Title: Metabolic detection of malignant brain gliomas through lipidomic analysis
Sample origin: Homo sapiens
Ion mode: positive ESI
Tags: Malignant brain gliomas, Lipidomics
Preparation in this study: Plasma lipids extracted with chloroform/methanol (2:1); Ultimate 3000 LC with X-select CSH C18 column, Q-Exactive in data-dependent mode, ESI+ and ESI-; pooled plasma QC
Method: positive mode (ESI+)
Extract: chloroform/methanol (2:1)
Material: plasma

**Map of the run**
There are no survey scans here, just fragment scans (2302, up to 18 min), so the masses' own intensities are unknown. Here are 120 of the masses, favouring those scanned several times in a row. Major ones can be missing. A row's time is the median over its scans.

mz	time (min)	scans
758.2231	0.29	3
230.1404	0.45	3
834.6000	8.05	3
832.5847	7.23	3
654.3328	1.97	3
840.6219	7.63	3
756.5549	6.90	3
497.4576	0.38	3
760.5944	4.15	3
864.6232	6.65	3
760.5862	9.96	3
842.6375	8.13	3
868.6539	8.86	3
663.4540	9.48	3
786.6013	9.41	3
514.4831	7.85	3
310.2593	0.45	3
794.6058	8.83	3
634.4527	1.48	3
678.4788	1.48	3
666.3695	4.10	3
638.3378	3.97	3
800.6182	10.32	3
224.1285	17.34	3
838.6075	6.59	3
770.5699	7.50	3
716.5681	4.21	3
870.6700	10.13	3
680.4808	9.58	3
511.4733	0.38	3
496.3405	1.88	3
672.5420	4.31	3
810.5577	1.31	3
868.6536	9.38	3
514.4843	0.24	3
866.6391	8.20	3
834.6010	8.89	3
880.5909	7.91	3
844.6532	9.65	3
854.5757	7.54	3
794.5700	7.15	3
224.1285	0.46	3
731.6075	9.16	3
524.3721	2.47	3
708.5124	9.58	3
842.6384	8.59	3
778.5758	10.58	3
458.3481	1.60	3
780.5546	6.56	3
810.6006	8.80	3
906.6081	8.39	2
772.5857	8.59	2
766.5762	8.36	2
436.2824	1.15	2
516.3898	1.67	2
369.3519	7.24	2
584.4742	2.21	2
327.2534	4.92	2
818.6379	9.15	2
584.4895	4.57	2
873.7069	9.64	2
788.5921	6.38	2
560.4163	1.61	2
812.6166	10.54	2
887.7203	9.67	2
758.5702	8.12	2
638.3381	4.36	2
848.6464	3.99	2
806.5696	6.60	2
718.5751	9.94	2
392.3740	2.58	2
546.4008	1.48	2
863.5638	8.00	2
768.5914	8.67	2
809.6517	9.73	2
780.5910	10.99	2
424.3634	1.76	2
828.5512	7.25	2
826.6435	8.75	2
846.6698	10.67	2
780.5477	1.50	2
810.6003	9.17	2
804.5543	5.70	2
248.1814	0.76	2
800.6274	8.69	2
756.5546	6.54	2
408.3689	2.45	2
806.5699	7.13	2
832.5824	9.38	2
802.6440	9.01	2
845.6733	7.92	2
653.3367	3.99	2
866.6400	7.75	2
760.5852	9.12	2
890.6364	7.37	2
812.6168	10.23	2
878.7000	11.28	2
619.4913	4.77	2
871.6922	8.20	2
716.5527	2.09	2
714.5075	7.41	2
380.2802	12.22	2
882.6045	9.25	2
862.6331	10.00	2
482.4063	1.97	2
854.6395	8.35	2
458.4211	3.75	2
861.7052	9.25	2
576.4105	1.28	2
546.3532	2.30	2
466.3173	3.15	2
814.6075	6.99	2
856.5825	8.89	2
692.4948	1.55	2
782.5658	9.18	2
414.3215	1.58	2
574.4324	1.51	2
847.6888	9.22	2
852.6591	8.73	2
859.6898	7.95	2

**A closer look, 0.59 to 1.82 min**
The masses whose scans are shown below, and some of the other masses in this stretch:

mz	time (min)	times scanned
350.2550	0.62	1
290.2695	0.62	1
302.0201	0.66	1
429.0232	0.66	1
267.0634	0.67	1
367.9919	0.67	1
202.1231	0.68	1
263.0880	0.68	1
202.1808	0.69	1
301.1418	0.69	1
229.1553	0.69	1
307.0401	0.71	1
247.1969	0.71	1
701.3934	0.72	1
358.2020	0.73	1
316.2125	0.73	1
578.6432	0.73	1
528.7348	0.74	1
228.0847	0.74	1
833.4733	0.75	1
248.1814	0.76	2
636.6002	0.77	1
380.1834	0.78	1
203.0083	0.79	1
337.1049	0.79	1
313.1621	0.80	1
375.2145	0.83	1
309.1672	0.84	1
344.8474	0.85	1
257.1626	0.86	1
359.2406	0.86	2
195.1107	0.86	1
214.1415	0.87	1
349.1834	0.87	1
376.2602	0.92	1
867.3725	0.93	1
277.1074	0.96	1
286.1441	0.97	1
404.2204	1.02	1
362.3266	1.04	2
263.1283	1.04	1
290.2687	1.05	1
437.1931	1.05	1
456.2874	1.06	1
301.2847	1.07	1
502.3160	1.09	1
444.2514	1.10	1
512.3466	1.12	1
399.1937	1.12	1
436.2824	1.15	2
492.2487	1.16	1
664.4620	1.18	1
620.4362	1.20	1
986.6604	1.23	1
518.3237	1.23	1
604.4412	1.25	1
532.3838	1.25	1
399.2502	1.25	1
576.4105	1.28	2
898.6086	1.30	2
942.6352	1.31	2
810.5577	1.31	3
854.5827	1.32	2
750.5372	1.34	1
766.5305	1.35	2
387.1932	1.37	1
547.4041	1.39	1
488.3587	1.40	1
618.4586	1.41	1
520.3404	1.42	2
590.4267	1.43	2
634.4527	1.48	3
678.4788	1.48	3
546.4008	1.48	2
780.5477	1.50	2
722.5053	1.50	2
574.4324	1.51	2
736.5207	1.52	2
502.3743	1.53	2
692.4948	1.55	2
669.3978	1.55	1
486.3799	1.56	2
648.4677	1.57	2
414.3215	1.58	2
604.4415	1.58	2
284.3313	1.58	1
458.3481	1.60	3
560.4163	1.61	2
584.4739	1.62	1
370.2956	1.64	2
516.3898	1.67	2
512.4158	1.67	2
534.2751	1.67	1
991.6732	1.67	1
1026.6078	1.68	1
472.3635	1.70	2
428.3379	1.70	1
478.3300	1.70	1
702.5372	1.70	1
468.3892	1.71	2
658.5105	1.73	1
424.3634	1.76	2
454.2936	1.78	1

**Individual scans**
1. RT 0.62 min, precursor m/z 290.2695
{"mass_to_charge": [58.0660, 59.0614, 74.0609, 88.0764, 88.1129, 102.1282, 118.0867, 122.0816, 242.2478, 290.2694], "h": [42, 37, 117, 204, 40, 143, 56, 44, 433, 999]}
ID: Composition C16H36NO3+; not identified further. Class: Organonitrogen compounds.
Peak formulas, by exact mass:
  290.2694 = C16H36NO3+ (precursor)
  122.0816 = C4H12NO3+
  118.0867 = C5H12NO2+
  102.1282 = C6H16N+
  88.1129 = C5H14N+
  88.0764 = C4H10NO+
  74.0609 = C3H8NO+
  58.0660 = C3H8N+

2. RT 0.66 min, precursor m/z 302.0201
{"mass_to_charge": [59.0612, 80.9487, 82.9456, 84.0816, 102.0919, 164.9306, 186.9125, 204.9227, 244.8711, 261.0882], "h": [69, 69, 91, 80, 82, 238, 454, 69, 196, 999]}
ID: By mass alone: 84.0816 C5H10N+, 59.0612 C2H7N2+.

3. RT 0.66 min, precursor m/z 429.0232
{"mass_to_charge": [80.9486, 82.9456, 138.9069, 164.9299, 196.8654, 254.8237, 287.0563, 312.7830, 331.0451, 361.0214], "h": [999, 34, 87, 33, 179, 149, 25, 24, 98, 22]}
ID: Reads as inorganic or metal-containing ion.

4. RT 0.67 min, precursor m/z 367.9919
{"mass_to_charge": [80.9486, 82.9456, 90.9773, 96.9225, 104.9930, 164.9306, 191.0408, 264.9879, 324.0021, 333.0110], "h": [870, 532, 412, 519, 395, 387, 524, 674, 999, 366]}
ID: Reads as inorganic or metal-containing ion.

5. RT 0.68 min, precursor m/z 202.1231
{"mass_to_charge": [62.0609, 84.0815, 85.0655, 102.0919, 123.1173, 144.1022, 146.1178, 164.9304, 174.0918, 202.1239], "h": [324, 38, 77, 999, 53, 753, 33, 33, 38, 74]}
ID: Likely formula C13H15NO ([M+H]+, ion C13H16NO+). This scan alone may not settle the call.
Peak formulas, by exact mass:
  202.1239 = C13H16NO+ (precursor)
  102.0919 = C5H12NO+
  85.0655 = C5H9O+
  62.0609 = C2H8NO+
Chance of each structure for C13H15NO [M+H]+:
  6-ethoxy-2,4-dimethylquinoline, CCOc1ccc2nc(C)cc(C)c2c1: 24%
  none of these: 76%

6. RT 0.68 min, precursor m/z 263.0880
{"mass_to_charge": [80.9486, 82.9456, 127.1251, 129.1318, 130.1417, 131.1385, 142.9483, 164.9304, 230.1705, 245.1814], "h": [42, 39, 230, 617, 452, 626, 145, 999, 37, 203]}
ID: Composition C9H15N2O7+; not identified further. This scan alone may not settle the call. Some main peaks are unassigned, so the spectrum may be mixed.

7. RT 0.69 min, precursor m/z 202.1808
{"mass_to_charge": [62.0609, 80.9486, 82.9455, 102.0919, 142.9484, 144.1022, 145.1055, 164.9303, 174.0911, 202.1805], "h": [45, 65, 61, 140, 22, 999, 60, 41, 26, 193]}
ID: [M+H]+ of C11H23NO2; best candidate, uncertain: 4-Hydroxy-1-(2-hydroxyethyl)-2,2,6,6-tetramethylpiperidine, CC1(C)CC(O)CC(C)(C)N1CCO.
Peak formulas, by exact mass:
  202.1805 = C11H24NO2+ (precursor)
  144.1022 = C7H14NO2+
  102.0919 = C5H12NO+
  62.0609 = C2H8NO+
Chance of each structure for C11H23NO2 [M+H]+:
  4-Hydroxy-1-(2-hydroxyethyl)-2,2,6,6-tetramethylpiperidine, CC1(C)CC(O)CC(C)(C)N1CCO: 67%
  1-hydroxy-2,2,6-trimethyl-6-propylpiperidin-4-ol, CCCC1(C)CC(O)CC(C)(C)N1O: 6%
  1-(2-hydroxyethyl)-2,2,5,5-tetramethylpiperidin-4-ol, CC1(C)CN(CCO)C(C)(C)CC1O: 6%
  none of these: 21%

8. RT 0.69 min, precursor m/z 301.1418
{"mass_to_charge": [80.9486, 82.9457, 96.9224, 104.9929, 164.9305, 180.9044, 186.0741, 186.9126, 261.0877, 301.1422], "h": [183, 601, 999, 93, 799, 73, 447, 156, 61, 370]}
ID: Composition C16H22NaO4+; not identified further. Another ion of the same compound would help confirm this. Some main peaks are unassigned, so the spectrum may be mixed.

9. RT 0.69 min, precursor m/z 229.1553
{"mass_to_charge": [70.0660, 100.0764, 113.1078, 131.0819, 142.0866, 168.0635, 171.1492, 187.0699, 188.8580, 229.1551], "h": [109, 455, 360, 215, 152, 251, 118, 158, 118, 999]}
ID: Likely formula C11H20N2O3 ([M+H]+, ion C11H21N2O3+). This scan alone may not settle the call.
Peak formulas, by exact mass:
  229.1551 = C11H21N2O3+ (precursor)
  171.1492 = C9H19N2O+
  142.0866 = C7H12NO2+
  131.0819 = C5H11N2O2+
  113.1078 = C6H13N2+
  100.0764 = C5H10NO+
  70.0660 = C4H8N+

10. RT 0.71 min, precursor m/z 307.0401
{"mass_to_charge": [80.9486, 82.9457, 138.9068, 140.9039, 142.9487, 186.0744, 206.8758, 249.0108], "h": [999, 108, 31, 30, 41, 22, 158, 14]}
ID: Reads as inorganic or metal-containing ion.

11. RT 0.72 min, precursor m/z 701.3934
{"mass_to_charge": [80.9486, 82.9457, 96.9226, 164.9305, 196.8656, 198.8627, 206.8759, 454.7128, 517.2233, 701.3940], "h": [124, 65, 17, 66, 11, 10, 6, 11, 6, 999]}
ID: Ion formula probably C30H62NaO16+. Another ion of the same compound would help confirm this.

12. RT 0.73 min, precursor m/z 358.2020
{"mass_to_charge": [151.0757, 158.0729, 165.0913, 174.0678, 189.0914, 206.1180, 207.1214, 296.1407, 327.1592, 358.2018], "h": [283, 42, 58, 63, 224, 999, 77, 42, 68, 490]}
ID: Laudanosine, C21H27NO4, [M+H]+, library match (level 2). SMILES COc1ccc(CC2c3cc(OC)c(OC)cc3CCN2C)cc1OC.
Peak formulas, by exact mass:
  358.2018 = C21H28NO4+ (precursor)
  206.1180 = C12H16NO2+ (piece *C1c2cc(OC)c(OC)cc2CCN1C)
  189.0914 = C12H13O2+
  165.0913 = C10H13O2+
  151.0757 = C9H11O2+ (piece *Cc1ccc(OC)c(OC)c1)

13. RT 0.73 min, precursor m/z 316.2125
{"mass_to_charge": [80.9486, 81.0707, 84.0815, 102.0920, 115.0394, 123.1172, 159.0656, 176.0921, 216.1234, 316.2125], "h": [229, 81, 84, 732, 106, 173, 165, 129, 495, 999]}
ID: Ion formula probably C16H30NO5+.
Peak formulas, by exact mass:
  316.2125 = C16H30NO5+ (precursor)
  216.1234 = C10H18NO4+
  176.0921 = C7H14NO4+
  159.0656 = C7H11O4+
  123.1172 = C9H15+
  115.0394 = C5H7O3+
  102.0920 = C5H12NO+
  84.0815 = C5H10N+
  81.0707 = C6H9+
Chance of each structure for C16H29NO5 [M+H]+:
  COC(=O)CCC(=O)OCCN1C(C)(C)CC(O)CC1(C)C: 14%
  C=C(CC(=O)OC)OOCCN1C(C)(C)CC(O)CC1(C)C: 10%
  CC1(C)CC(O)CC(C)(C)N1CCOC(=O)CCCC(=O)O (in silico): 5%
  none of these: 71%

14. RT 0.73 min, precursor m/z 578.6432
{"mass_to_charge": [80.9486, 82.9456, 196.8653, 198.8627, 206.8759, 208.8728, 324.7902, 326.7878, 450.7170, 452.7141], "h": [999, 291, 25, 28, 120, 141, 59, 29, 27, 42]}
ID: Reads as inorganic or metal-containing ion.

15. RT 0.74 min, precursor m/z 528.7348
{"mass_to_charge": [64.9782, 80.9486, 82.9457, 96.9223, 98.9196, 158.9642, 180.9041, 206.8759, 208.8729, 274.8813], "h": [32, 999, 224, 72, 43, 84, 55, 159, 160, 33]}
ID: Reads as inorganic or metal-containing ion.

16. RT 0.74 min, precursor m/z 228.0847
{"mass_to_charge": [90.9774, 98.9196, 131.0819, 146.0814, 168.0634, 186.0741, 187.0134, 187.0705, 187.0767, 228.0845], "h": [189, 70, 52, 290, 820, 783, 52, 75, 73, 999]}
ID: Precursor loses C2H2O to 186.0741, C2H4O2 to 168.0634. By mass alone: 146.0814 C6H12NO3+. Tentative formulas, best first: C8H15NNaO5+ 0.09.

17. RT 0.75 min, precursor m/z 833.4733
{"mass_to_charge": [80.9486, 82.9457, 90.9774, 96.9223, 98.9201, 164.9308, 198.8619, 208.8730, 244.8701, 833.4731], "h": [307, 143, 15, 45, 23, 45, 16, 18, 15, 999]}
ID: Ion formula probably C36H74NaO19+. Another ion of the same compound would help confirm this.

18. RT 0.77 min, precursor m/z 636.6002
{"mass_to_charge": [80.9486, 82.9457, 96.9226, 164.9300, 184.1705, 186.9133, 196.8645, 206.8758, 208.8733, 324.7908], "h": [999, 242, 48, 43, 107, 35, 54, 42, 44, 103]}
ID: Reads as inorganic or metal-containing ion.

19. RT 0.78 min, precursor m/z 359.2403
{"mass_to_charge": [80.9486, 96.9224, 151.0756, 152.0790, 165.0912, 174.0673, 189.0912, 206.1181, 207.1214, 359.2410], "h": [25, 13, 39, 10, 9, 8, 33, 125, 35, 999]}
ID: Composition C17H36NaO6+; not identified further. Another ion of the same compound would help confirm this.

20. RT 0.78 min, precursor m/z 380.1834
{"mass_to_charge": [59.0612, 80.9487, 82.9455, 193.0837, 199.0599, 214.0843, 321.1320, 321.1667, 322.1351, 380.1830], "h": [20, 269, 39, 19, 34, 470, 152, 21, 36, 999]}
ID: Elutes with scan 12, and together they fit one molecule, C21H27NO4, as [M+H]+ there and [M+Na]+ here. [M+Na]+ of C21H27NO4; best candidate, uncertain: Laudanosine, COc1ccc(CC2c3cc(OC)c(OC)cc3CCN2C)cc1OC.
Peak formulas, by exact mass:
  380.1830 = C21H27NNaO4+ (precursor)
  214.0843 = C11H13NNaO2+
  193.0837 = C9H14NaO3+
Chance of each structure for C21H27NO4 [M+Na]+:
  Laudanosine, COc1ccc(CC2c3cc(OC)c(OC)cc3CCN2C)cc1OC: 66%
  COc1cc2c(cc1OC)C(Cc1cccc(OC)c1OC)N(C)CC2: 5%
  none of these: 29%

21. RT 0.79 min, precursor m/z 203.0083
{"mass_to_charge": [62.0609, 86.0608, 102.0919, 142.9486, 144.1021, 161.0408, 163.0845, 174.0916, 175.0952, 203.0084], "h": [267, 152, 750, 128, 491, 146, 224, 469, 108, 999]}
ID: Unknown.

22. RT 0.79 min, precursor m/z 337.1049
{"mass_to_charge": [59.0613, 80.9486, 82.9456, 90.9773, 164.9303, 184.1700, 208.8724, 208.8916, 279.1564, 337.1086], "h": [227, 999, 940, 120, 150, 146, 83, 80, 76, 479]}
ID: Ion formula probably C18H18NaO5+. This spectrum alone may not be enough to confirm it.

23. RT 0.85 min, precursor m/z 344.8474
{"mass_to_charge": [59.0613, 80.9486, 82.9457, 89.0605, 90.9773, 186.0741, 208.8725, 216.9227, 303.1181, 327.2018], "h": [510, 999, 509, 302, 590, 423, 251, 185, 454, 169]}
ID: By mass alone: 89.0605 C4H9O2+, 59.0613 C2H7N2+. Often a marker: 89.0605 (polyethylene glycol unit); isomers are possible.

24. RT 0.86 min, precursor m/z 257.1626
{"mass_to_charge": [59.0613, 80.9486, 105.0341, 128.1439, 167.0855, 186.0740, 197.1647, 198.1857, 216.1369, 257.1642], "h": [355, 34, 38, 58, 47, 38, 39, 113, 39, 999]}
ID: Likely formula C14H22N2O ([M+Na]+, ion C14H22N2NaO+). Another ion of the same compound would help confirm this.
Peak formulas, by exact mass:
  257.1642 = C14H22N2NaO+ (precursor)
  216.1369 = C12H19NNaO+
  128.1439 = C8H18N+
  105.0341 = C7H5O+
  59.0613 = C2H7N2+

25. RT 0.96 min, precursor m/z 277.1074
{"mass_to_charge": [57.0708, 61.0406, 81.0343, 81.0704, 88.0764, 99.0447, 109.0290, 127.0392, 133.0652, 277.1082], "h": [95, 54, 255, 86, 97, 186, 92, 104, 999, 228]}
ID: Composition C15H17O5+; not identified further.
Peak formulas, by exact mass:
  277.1082 = C15H17O5+ (precursor)
  133.0652 = C9H9O+
  127.0392 = C6H7O3+
  109.0290 = C6H5O2+
  99.0447 = C5H7O2+
  81.0704 = C6H9+
  81.0343 = C5H5O+
  57.0708 = C4H9+

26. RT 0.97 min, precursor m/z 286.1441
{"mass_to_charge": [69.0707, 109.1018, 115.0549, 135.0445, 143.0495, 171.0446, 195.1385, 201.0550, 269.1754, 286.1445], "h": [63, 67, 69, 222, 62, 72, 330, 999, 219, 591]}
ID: C17H19NO3, [M+H]+: Piperine or an isomer (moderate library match). c1(C=CC=CC(=O)N2CCCCC2)ccc2c(c1)OCO2.
Peak formulas, by exact mass:
  286.1445 = C17H20NO3+ (precursor)
  201.0550 = C12H9O3+
  171.0446 = C11H7O2+
  143.0495 = C10H7O+
  135.0445 = C8H7O2+
  115.0549 = C9H7+
  69.0707 = C5H9+

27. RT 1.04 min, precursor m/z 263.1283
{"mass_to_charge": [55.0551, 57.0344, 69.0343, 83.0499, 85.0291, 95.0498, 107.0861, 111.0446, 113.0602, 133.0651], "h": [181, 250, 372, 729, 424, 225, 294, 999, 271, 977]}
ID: Composition C15H19O4+; not identified further.
Peak formulas, by exact mass:
  133.0651 = C9H9O+
  113.0602 = C6H9O2+
  111.0446 = C6H7O2+
  107.0861 = C8H11+
  95.0498 = C6H7O+
  85.0291 = C4H5O2+
  83.0499 = C5H7O+
  69.0343 = C4H5O+
  57.0344 = C3H5O+
  55.0551 = C4H7+

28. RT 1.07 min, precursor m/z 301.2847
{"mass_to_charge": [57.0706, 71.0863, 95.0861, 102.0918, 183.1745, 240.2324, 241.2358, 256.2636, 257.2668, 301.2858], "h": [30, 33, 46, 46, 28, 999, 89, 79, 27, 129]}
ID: Composition C17H37N2O2+; not identified further.

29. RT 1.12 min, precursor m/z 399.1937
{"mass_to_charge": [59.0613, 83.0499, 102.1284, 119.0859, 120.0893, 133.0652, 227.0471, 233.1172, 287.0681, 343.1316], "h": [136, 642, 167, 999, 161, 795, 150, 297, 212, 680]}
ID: Ion formula probably C22H27N2O5+.
Peak formulas, by exact mass:
  343.1316 = C18H19N2O5+
  287.0681 = C14H11N2O5+
  227.0471 = C12H7N2O3+
  133.0652 = C9H9O+
  119.0859 = C9H11+
  102.1284 = C6H16N+
  83.0499 = C5H7O+
  59.0613 = C2H7N2+

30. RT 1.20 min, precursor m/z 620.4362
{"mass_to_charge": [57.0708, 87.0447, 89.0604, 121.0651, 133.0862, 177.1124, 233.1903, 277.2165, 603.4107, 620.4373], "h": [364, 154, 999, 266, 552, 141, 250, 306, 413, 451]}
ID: Likely formula C32H58O10 ([M+NH4]+, ion C32H62NO10+).
Peak formulas, by exact mass:
  620.4373 = C32H62NO10+ (precursor)
  233.1903 = C16H25O+
  177.1124 = C8H17O4+
  133.0862 = C6H13O3+
  121.0651 = C8H9O+
  89.0604 = C4H9O2+
  87.0447 = C4H7O2+
  57.0708 = C4H9+
Chance of each structure for C32H58O10 [M+NH4]+:
  Igepal CA, CC(C)(C)CC(C)(C)c1ccc(OCCOCCOCCOCCOCCOCCOCCOCCOCCO)cc1: 48%
  CCCCCCCCc1ccc(OCCOCCOCCOCCOCCOCCOCCOCCOCCO)cc1: 10%
  none of these: 42%

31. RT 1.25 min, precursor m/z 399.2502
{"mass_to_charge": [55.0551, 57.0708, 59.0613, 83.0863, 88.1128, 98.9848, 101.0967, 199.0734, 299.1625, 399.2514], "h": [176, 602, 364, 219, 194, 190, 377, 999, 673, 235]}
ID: Tri(butoxyethyl)phosphate, CCCCOCCOP(=O)(OCCOCCCC)OCCOCCCC; C18H39O7P, [M+H]+. No standard was run. Class: Organic phosphoric acids and derivatives.
Peak formulas, by exact mass:
  399.2514 = C18H40O7P+ (precursor)
  299.1625 = C12H28O6P+ (piece *OP(=O)(OCCOCCCC)OCCOCCCC)
  199.0734 = C6H16O5P+
  101.0967 = C6H13O+ (piece *CCOCCCC)
  98.9848 = H4O4P+
  83.0863 = C6H11+
  57.0708 = C4H9+ (piece *CCCC)
  55.0551 = C4H7+
Chance of each structure for C18H39O7P [M+H]+:
  Tri(butoxyethyl)phosphate, CCCCOCCOP(=O)(OCCOCCCC)OCCOCCCC: 95%
  none of these: 5%

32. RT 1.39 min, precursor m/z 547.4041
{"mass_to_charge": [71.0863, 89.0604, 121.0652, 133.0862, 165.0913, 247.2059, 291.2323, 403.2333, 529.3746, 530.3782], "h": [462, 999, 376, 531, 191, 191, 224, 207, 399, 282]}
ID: Likely formula C29H52O8 ([M+NH4]+, ion C29H56NO8+). The selected precursor is its M+1 isotope peak.

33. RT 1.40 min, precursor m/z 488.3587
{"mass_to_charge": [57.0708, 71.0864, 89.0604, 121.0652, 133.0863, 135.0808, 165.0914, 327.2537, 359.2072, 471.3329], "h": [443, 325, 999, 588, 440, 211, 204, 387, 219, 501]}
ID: Composition C26H50NO7+; not identified further.
Peak formulas, by exact mass:
  471.3329 = C26H47O7+
  359.2072 = C18H31O7+
  327.2537 = C19H35O4+
  165.0914 = C10H13O2+
  135.0808 = C9H11O+
  121.0652 = C8H9O+
  71.0864 = C5H11+
  57.0708 = C4H9+

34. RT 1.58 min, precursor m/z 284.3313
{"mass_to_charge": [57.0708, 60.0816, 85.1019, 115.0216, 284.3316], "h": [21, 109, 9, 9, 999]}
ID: Likely formula C19H42N ([M]+, ion C19H42N+).
Peak formulas, by exact mass:
  284.3316 = C19H42N+ (precursor)
  85.1019 = C6H13+
  60.0816 = C3H10N+
  57.0708 = C4H9+
Chance of each structure for C19H42N [M]+:
  cetrimonium, CCCCCCCCCCCCCCCC[N+](C)(C)C: 17%
  none of these: 83%

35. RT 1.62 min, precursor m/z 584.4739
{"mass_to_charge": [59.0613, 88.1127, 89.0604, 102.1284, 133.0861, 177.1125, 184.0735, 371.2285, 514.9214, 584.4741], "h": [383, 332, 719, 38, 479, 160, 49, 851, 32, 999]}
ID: Composition C30H66NO9+; not identified further.
Peak formulas, by exact mass:
  584.4741 = C30H66NO9+ (precursor)
  371.2285 = C16H35O9+
  177.1125 = C8H17O4+
  133.0861 = C6H13O3+
  89.0604 = C4H9O2+

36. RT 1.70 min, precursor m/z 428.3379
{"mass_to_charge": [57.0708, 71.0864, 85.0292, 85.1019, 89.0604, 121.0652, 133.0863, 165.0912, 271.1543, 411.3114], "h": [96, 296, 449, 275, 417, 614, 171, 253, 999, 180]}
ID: Lipid: CAR 17:1;O (C24H45NO5, [M+H]+).
Peak formulas, by exact mass:
  411.3114 = C24H43O5+
  165.0912 = C10H13O2+
  121.0652 = C8H9O+
  85.1019 = C6H13+
  85.0292 = C4H5O2+
  71.0864 = C5H11+
  57.0708 = C4H9+

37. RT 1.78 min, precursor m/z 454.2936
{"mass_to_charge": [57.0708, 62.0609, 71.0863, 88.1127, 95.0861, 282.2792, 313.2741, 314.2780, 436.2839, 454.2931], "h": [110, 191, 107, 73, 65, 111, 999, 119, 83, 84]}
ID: Lipid: LPE 16:0 (C21H44NO7P, [M+H]+).
Peak formulas, by exact mass:
  454.2931 = C21H45NO7P+ (precursor)
  436.2839 = C21H43NO6P+
  95.0861 = C7H11+
  88.1127 = C5H14N+
  71.0863 = C5H11+
  62.0609 = C2H8NO+
  57.0708 = C4H9+

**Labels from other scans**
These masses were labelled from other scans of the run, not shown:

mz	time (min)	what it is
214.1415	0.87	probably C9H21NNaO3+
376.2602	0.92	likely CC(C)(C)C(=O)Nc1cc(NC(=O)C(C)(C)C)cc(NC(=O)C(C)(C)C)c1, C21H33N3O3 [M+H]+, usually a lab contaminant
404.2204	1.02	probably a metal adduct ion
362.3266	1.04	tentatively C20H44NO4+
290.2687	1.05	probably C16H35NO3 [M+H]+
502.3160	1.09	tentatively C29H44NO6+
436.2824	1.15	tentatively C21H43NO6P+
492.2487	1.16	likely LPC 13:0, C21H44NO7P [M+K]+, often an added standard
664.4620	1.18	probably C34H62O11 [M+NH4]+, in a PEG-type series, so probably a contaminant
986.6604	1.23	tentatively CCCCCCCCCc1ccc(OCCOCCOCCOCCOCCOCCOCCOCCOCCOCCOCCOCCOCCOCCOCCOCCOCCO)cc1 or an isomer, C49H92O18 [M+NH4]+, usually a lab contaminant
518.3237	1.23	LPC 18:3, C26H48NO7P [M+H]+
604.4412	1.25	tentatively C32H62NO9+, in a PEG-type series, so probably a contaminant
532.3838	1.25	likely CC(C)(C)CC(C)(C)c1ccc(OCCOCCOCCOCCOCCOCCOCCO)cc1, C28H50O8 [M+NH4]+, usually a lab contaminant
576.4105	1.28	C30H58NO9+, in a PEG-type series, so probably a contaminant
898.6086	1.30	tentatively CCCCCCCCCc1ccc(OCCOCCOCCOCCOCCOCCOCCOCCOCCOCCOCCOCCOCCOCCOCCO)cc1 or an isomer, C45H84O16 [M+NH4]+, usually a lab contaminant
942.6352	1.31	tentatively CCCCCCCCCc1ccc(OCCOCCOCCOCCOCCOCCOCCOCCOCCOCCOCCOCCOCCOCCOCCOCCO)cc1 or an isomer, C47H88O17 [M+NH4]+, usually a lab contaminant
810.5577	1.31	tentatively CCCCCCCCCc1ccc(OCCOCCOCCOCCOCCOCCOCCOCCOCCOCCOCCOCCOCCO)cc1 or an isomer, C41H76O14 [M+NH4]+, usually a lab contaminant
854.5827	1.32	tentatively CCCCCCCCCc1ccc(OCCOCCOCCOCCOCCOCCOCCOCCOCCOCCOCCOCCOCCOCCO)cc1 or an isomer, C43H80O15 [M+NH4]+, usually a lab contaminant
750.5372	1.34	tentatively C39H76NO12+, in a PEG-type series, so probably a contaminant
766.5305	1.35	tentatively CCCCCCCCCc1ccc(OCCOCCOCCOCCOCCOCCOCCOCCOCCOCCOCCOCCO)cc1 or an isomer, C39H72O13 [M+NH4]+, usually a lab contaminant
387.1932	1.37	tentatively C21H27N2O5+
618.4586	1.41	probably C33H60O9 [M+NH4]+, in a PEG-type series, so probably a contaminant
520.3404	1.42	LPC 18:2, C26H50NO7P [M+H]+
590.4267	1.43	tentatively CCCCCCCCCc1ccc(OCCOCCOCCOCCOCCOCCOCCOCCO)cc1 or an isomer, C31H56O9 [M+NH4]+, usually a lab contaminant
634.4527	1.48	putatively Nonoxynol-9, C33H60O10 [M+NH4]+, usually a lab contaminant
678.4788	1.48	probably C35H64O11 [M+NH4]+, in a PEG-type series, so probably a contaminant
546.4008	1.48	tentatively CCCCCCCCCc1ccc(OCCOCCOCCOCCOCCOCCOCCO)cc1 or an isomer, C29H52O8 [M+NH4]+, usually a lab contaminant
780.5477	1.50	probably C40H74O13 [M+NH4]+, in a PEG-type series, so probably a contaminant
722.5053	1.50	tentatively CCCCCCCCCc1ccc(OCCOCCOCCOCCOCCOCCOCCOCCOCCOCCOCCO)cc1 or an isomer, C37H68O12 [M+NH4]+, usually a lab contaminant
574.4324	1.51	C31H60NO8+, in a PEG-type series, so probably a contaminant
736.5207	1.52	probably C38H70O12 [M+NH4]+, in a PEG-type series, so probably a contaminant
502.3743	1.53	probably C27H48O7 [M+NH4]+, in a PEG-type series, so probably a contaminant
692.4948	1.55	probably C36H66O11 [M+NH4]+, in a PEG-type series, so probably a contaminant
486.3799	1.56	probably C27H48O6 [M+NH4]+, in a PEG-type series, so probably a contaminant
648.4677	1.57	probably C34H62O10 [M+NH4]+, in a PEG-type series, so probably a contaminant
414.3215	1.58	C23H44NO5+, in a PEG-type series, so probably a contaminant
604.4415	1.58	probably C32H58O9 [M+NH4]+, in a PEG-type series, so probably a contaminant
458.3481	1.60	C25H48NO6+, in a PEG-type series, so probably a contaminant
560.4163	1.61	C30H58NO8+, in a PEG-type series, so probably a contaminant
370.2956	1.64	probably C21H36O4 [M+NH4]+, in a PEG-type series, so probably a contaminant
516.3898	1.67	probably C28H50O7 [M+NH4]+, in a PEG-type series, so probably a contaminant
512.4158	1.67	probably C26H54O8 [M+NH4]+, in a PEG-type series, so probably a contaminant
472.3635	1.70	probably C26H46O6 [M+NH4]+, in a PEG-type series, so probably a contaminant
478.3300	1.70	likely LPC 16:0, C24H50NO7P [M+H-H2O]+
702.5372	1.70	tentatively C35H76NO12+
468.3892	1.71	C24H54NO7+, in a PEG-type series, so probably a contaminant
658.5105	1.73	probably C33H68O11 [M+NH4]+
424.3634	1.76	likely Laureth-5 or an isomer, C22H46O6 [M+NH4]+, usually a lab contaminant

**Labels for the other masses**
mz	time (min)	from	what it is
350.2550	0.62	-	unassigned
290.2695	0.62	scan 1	C16H36NO3+
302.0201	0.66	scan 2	unassigned
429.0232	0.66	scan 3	probably an inorganic or metal-containing ion
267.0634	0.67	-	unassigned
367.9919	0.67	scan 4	probably an inorganic or metal-containing ion
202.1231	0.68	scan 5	probably C13H15NO [M+H]+
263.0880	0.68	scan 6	probably C9H15N2O7+ (the spectrum may be mixed)
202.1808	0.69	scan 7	tentatively 4-Hydroxy-1-(2-hydroxyethyl)-2,2,6,6-tetramethylpiperidine, C11H23NO2 [M+H]+, usually a lab contaminant
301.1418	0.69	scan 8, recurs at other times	probably C16H22NaO4+ (the spectrum may be mixed) (perhaps background, or a peak's tail)
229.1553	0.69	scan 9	probably C11H20N2O3 [M+H]+
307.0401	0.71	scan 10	probably an inorganic or metal-containing ion
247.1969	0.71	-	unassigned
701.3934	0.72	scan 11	tentatively C30H62NaO16+
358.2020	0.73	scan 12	putatively Laudanosine, C21H27NO4 [M+H]+
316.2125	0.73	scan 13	tentatively C16H30NO5+
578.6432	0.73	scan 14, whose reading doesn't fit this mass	unassigned
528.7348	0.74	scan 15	probably an inorganic or metal-containing ion
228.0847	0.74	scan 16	unassigned
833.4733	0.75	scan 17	tentatively C36H74NaO19+
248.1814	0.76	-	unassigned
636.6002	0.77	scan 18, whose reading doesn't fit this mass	unassigned
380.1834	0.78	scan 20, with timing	probably [M+Na]+ of the molecule that gives 358.2020 (putatively Laudanosine)
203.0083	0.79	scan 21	unassigned
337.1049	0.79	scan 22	tentatively C18H18NaO5+
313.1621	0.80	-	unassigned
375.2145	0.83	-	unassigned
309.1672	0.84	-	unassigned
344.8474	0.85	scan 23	unassigned
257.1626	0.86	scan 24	probably C14H22N2O [M+Na]+
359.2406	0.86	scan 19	probably C17H36NaO6+
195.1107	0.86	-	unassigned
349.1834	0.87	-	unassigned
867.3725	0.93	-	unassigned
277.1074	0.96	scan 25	C15H17O5+
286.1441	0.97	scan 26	tentatively Piperine or an isomer, C17H19NO3 [M+H]+
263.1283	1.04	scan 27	C15H19O4+
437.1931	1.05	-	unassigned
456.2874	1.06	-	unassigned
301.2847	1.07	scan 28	probably C17H37N2O2+
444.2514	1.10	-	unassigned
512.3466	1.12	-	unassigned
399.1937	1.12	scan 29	tentatively C22H27N2O5+
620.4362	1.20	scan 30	probably C32H58O10 [M+NH4]+, in a PEG-type series, so probably a contaminant
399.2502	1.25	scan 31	Tri(butoxyethyl)phosphate, C18H39O7P [M+H]+, usually a lab contaminant
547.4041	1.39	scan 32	perhaps an isotope peak of C29H56NO8+
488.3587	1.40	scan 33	C26H50NO7+, in a PEG-type series, so probably a contaminant
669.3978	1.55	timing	probably [M+K]+ of the molecule that gives 648.4677 (C34H62O10), in a PEG-type series, so probably a contaminant
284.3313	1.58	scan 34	probably C19H42N [M]+
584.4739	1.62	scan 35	C30H66NO9+, in a PEG-type series, so probably a contaminant
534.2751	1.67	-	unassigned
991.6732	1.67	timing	probably [2M+H]+ of the molecule that gives 478.3300 (likely LPC 16:0)
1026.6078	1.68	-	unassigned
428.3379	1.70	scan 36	CAR 17:1;O, C24H45NO5 [M+H]+, though it lies in a PEG-type series
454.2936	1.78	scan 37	LPE 16:0, C21H44NO7P [M+H]+

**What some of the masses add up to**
- At 0.73 min, 2 masses probably come from one molecule, putatively Laudanosine (C21H27NO4): 358.2020 [M+H]+ and 380.1834 [M+Na]+.
- At 1.57 min, 2 masses probably come from one molecule, C34H62O10, in a PEG-type series, so probably a contaminant: 648.4677 [M+NH4]+ and 669.3978 [M+K]+.
- At 1.70 min, 2 masses probably come from one molecule, likely LPC 16:0 (C24H50NO7P): 478.3300 [M+H-H2O]+ and 991.6732 [2M+H]+.